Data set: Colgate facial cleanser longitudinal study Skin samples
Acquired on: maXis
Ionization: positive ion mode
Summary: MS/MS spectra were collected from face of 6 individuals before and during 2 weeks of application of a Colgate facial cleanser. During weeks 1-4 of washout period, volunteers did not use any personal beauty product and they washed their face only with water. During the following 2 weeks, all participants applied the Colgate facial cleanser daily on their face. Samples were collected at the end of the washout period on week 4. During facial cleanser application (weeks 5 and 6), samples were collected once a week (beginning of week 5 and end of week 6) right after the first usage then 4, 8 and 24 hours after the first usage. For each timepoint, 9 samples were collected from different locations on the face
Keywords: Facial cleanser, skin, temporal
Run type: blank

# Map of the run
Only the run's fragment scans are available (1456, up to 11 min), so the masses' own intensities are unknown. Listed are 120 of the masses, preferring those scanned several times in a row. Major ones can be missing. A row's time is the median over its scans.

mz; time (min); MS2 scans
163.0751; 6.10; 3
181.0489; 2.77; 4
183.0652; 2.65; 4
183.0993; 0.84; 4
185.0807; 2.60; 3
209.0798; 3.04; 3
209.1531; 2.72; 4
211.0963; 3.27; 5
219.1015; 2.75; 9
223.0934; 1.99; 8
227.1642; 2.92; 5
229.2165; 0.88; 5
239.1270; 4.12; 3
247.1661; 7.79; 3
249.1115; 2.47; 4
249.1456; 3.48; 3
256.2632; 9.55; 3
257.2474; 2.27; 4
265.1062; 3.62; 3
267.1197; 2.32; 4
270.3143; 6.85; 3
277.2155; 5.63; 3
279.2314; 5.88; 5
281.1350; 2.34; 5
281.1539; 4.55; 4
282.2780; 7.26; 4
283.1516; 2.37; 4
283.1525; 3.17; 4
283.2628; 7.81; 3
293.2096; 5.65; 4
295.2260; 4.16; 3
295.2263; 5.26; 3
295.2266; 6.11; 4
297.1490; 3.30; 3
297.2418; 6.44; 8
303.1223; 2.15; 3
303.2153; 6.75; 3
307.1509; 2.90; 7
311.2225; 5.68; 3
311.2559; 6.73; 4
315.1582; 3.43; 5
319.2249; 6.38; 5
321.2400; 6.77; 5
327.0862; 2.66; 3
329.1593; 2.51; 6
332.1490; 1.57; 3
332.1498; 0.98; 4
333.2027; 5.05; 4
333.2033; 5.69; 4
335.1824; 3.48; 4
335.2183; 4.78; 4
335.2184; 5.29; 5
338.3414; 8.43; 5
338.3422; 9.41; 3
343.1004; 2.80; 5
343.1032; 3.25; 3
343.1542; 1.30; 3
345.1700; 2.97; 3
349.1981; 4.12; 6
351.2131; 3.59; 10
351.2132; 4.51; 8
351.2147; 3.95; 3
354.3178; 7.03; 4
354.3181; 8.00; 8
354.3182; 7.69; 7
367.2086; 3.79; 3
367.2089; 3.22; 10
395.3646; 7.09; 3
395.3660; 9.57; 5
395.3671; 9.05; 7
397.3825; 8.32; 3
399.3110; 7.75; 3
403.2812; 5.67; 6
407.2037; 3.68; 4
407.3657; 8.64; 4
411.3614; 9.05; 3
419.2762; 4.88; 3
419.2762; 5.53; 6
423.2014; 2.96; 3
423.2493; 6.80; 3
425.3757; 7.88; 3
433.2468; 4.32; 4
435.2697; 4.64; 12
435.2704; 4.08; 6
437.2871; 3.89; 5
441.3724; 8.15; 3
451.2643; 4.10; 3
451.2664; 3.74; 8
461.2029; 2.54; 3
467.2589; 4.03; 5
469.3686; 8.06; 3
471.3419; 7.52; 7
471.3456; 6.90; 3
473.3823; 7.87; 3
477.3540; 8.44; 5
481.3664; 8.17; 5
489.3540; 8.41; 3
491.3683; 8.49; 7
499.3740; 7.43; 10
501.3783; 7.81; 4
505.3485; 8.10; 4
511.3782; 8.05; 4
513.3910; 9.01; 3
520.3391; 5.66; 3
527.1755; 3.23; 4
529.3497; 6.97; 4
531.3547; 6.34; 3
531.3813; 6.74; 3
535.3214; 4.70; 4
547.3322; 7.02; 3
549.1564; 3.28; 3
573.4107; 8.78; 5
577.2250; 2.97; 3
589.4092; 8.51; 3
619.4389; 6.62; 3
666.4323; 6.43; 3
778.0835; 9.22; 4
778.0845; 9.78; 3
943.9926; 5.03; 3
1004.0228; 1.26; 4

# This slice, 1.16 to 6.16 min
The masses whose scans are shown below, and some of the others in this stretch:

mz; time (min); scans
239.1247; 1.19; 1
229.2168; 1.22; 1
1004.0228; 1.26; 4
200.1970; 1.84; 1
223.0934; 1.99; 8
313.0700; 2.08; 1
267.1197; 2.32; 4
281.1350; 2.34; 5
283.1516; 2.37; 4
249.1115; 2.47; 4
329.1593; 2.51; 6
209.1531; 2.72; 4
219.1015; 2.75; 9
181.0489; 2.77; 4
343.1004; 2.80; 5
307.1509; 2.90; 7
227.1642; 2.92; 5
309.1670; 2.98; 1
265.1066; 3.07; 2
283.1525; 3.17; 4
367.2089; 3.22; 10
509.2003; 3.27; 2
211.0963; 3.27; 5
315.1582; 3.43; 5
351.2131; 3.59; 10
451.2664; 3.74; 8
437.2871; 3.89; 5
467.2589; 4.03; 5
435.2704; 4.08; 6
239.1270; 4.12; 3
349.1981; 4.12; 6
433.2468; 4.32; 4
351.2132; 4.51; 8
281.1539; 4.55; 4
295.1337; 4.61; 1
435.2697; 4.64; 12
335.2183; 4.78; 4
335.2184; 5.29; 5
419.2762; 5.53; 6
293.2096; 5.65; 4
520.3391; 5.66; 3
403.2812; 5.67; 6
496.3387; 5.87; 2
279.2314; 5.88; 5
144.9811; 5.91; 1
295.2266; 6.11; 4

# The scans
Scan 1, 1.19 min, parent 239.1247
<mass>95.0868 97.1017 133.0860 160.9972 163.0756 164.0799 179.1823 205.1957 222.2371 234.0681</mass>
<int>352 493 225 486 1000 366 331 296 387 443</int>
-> Best ion formula, uncertain: C11H20NaO4+.

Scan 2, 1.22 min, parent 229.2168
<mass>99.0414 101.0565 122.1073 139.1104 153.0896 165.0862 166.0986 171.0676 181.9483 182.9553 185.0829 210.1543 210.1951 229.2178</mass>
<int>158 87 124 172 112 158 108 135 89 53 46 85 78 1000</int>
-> Best ion formula, uncertain: C14H29O2+. This scan alone may not settle the call.

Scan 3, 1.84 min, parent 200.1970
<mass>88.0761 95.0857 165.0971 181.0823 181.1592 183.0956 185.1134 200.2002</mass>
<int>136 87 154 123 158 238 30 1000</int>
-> Formula: undetermined. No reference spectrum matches.

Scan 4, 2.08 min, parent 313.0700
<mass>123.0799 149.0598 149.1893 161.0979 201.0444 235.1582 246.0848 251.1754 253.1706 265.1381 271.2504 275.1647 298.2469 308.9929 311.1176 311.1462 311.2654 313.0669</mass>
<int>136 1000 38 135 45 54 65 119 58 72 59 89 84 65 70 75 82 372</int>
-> [M+Na]+ of C15H14O6, probably epicatechin, Oc1cc(O)c2c(c1)OC(c1ccc(O)c(O)c1)C(O)C2. This ion alone may not settle the call.
Assigned peaks:
  m/z 123.0799 C8H11O+ (C7H3NaO5 lost)
  m/z 149.0598 C9H9O2+ (C6H5NaO4 lost)
  m/z 313.0669 precursor

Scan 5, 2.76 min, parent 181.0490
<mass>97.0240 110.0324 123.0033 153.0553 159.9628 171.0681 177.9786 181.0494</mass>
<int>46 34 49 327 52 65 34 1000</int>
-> Ion formula C9H9O4+; adduct and structure open.
Assigned peaks:
  m/z 153.0553 C8H9O3+ (CO lost)
  m/z 181.0494 precursor
Structure candidates, most likely first:
  Syringic acid, COc1cc(C(=O)O)cc(OC)c1O as [M+H-H2O]+: 29%
  6-hydroxy-4-methoxy-3H-1-benzofuran-2-one, COc1cc(O)cc2c1CC(=O)O2 as [M+H]+: 3%
  3,4-dimethoxy-7-oxabicyclo[4.2.0]octa-1,3,5-trien-8-one, COc1cc2c(cc1OC)C(=O)O2 as [M+H]+: 3%
  none of these: 65%

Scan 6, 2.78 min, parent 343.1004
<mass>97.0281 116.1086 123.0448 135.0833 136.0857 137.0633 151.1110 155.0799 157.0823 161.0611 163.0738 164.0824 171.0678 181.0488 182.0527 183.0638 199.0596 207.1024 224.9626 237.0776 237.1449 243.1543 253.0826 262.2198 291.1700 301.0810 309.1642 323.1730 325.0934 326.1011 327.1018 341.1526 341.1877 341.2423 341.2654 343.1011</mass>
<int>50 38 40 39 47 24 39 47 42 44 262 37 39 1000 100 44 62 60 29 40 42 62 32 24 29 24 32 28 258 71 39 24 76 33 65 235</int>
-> Ion formula C15H19O9+; adduct and structure open.
Assigned peaks:
  m/z 97.0281 C5H5O2+
  m/z 163.0738 C10H11O2+ (C5H8O7 lost)
  m/z 181.0488 C9H9O4+ (C6H10O5 lost)
  m/z 183.0638 C9H11O4+ (C6H8O5 lost)
  m/z 199.0596 C9H11O5+ (C6H8O4 lost)
  m/z 207.1024 C12H15O3+ (C3H4O6 lost)
  m/z 325.0934 C15H17O8+ (H2O lost)
  m/z 343.1011 precursor

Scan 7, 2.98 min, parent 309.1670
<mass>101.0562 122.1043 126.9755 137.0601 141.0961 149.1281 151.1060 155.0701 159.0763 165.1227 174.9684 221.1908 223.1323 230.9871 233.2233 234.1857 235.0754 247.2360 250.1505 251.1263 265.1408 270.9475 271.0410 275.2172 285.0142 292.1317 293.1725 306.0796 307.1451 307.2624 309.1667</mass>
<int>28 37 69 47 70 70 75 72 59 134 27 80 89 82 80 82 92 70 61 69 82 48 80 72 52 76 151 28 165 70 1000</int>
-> Best ion formula, uncertain: C15H26NaO5+. This scan alone may not settle the call.

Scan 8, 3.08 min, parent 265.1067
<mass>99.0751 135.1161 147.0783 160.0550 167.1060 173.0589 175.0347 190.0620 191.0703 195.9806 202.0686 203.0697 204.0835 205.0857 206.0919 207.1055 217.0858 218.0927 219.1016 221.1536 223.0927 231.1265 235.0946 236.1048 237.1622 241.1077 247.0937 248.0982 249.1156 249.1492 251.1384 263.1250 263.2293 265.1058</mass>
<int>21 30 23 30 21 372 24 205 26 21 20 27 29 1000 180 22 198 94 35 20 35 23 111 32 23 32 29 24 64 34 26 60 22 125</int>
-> Ion formula C14H17O5+; adduct and structure open.
Assigned peaks:
  m/z 173.0589 C11H9O2+ (C3H8O3 lost)
  m/z 205.0857 C12H13O3+ (C2H4O2 lost)
  m/z 217.0858 C13H13O3+ (CH4O2 lost)
  m/z 235.0946 C13H15O4+ (CH2O lost)
  m/z 265.1058 precursor

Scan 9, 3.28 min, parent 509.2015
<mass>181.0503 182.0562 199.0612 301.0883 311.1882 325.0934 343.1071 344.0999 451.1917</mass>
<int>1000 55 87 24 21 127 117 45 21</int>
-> Likely formula C25H32O11 ([M+H]+, ion C25H33O11+).
Assigned peaks:
  m/z 181.0503 C9H9O4+
  m/z 199.0612 C9H11O5+
  m/z 325.0934 C15H17O8+ (C10H16O3 lost)

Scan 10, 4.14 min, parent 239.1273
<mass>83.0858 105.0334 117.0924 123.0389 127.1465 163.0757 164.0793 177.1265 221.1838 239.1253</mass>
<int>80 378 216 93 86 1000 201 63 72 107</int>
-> Likely formula C13H18O4 ([M+H]+, ion C13H19O4+).
Assigned peaks:
  m/z 83.0858 C6H11+ (C7H8O4 lost)
  m/z 105.0334 C7H5O+ (C6H14O3 lost)
  m/z 163.0757 C10H11O2+ (C3H8O2 lost)
  m/z 177.1265 C12H17O+ (CH2O3 lost)
  m/z 239.1253 precursor

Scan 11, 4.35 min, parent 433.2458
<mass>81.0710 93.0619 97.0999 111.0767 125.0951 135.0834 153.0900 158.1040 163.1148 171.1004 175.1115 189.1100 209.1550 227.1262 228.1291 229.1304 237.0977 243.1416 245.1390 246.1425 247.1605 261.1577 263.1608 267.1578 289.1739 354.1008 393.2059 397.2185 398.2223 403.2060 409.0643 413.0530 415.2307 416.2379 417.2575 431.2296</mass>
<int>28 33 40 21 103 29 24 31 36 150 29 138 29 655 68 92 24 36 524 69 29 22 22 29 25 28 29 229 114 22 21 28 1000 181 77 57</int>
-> Best ion formula, uncertain: C21H37O9+.
Assigned peaks:
  m/z 125.0951 C8H13O+
  m/z 171.1004 C9H15O3+
  m/z 227.1262 C12H19O4+
  m/z 245.1390 C12H21O5+ (C9H16O4 lost)
  m/z 397.2185 C21H33O7+ (2 H2O lost)
  m/z 415.2307 C21H35O8+ (H2O lost)

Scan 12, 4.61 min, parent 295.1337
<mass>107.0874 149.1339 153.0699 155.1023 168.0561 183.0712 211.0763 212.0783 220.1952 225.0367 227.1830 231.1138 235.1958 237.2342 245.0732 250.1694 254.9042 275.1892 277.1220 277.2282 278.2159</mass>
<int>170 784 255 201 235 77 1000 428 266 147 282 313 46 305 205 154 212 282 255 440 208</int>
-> Best ion formula, uncertain: C19H19O3+. This scan alone may not settle the call.

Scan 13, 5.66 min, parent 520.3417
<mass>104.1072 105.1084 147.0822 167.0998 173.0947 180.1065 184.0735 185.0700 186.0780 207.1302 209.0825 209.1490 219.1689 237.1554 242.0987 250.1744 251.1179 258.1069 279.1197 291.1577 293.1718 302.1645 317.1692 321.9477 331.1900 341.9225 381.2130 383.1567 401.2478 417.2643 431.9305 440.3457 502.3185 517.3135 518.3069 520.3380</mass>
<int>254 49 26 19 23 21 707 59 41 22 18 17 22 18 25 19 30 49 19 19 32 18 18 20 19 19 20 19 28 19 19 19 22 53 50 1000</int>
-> [M+H]+ of LPC 18:2, C26H50NO7P (rule-based lipid annotation).
Assigned peaks:
  m/z 104.1072 C5H14NO+
  m/z 184.0735 C5H15NO4P+
  m/z 520.3380 precursor

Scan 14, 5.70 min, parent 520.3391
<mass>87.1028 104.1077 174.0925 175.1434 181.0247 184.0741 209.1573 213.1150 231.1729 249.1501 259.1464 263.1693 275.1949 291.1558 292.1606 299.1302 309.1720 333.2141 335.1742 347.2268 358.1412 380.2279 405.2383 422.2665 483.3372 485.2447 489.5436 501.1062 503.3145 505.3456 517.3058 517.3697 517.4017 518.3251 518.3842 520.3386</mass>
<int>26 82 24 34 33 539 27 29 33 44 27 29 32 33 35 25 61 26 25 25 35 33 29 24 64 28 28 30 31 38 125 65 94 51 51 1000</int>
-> lysophosphatidylcholine; LPC 18:2; C26H50NO7P; [M+H]+.
Assigned peaks:
  m/z 104.1077 C5H14NO+
  m/z 181.0247 C5H10O5P+
  m/z 231.1729 C16H23O+
  m/z 405.2383 C20H38O6P+ (C6H13NO lost)
  m/z 422.2665 C20H41NO6P+ (C6H10O lost)
  m/z 503.3145 C26H48O7P+ (NH3 lost)
  m/z 520.3386 precursor

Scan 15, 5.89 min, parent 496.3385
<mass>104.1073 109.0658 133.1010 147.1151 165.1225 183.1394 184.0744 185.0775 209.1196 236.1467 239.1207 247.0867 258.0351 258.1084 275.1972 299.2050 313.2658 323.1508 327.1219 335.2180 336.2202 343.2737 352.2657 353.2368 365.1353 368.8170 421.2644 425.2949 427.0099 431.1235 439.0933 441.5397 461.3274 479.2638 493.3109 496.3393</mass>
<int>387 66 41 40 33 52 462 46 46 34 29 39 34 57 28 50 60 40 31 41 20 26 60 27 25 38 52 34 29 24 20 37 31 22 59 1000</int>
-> Lipid: LPC 16:0 (C24H50NO7P, [M+H]+).
Assigned peaks:
  m/z 104.1073 C5H14NO+
  m/z 109.0658 C7H9O+
  m/z 133.1010 C10H13+
  m/z 258.1084 C8H21NO6P+
  m/z 496.3393 precursor

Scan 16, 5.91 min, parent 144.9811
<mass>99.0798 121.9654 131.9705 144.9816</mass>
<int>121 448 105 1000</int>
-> Best ion formula, uncertain: C2H7ClO3P+. This scan alone may not settle the call.

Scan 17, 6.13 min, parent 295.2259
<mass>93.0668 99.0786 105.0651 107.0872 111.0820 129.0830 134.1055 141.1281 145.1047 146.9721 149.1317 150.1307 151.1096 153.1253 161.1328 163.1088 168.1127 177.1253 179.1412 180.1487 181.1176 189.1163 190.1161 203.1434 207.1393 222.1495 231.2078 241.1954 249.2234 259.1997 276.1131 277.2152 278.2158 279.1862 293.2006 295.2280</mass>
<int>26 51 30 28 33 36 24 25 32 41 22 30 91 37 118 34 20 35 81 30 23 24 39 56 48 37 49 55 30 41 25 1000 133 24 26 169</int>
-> Likely formula C18H30O3 ([M+H]+, ion C18H31O3+).
Assigned peaks:
  m/z 161.1328 C12H17+ (C6H14O3 lost)
  m/z 207.1393 C13H19O2+ (C5H12O lost)
  m/z 241.1954 C18H25+ (3 H2O lost)
  m/z 277.2152 C18H29O2+ (H2O lost)
  m/z 295.2280 precursor

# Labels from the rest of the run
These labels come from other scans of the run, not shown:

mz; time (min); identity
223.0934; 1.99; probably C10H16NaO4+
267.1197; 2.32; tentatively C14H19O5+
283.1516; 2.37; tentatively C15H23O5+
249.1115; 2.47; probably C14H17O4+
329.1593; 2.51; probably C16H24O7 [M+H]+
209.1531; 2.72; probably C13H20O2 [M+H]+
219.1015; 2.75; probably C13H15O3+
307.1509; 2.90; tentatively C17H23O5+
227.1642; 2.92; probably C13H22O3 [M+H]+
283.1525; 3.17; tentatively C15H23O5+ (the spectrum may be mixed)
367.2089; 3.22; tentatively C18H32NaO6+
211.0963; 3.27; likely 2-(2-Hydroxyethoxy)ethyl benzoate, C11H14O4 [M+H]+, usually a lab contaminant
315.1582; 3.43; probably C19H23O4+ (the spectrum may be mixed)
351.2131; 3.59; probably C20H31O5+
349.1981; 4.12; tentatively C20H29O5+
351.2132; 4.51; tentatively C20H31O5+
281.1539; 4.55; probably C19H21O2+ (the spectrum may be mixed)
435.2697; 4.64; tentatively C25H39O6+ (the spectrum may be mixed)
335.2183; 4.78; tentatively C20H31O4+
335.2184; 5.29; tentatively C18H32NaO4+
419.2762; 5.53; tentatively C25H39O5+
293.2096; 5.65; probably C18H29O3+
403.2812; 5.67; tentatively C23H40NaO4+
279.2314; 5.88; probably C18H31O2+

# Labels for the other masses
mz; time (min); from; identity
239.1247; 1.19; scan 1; tentatively C11H20NaO4+
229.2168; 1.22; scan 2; tentatively C14H29O2+
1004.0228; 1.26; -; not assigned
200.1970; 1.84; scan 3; not assigned
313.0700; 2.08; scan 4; likely epicatechin, C15H14O6 [M+Na]+
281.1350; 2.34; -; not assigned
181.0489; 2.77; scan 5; C9H9O4+
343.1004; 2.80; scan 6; C15H19O9+
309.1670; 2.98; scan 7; tentatively C15H26NaO5+
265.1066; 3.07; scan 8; C14H17O5+
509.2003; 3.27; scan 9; probably C25H32O11 [M+H]+
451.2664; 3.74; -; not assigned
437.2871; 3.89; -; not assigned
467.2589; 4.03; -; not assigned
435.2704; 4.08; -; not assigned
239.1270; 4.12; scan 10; probably C13H18O4 [M+H]+
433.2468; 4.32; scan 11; tentatively C21H37O9+
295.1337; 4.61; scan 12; tentatively C19H19O3+
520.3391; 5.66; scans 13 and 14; LPC 18:2, C26H50NO7P [M+H]+
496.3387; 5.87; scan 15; LPC 16:0, C24H50NO7P [M+H]+
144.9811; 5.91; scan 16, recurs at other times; tentatively C2H7ClO3P+ (perhaps background, or a peak's tail)
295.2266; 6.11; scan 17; probably C18H30O3 [M+H]+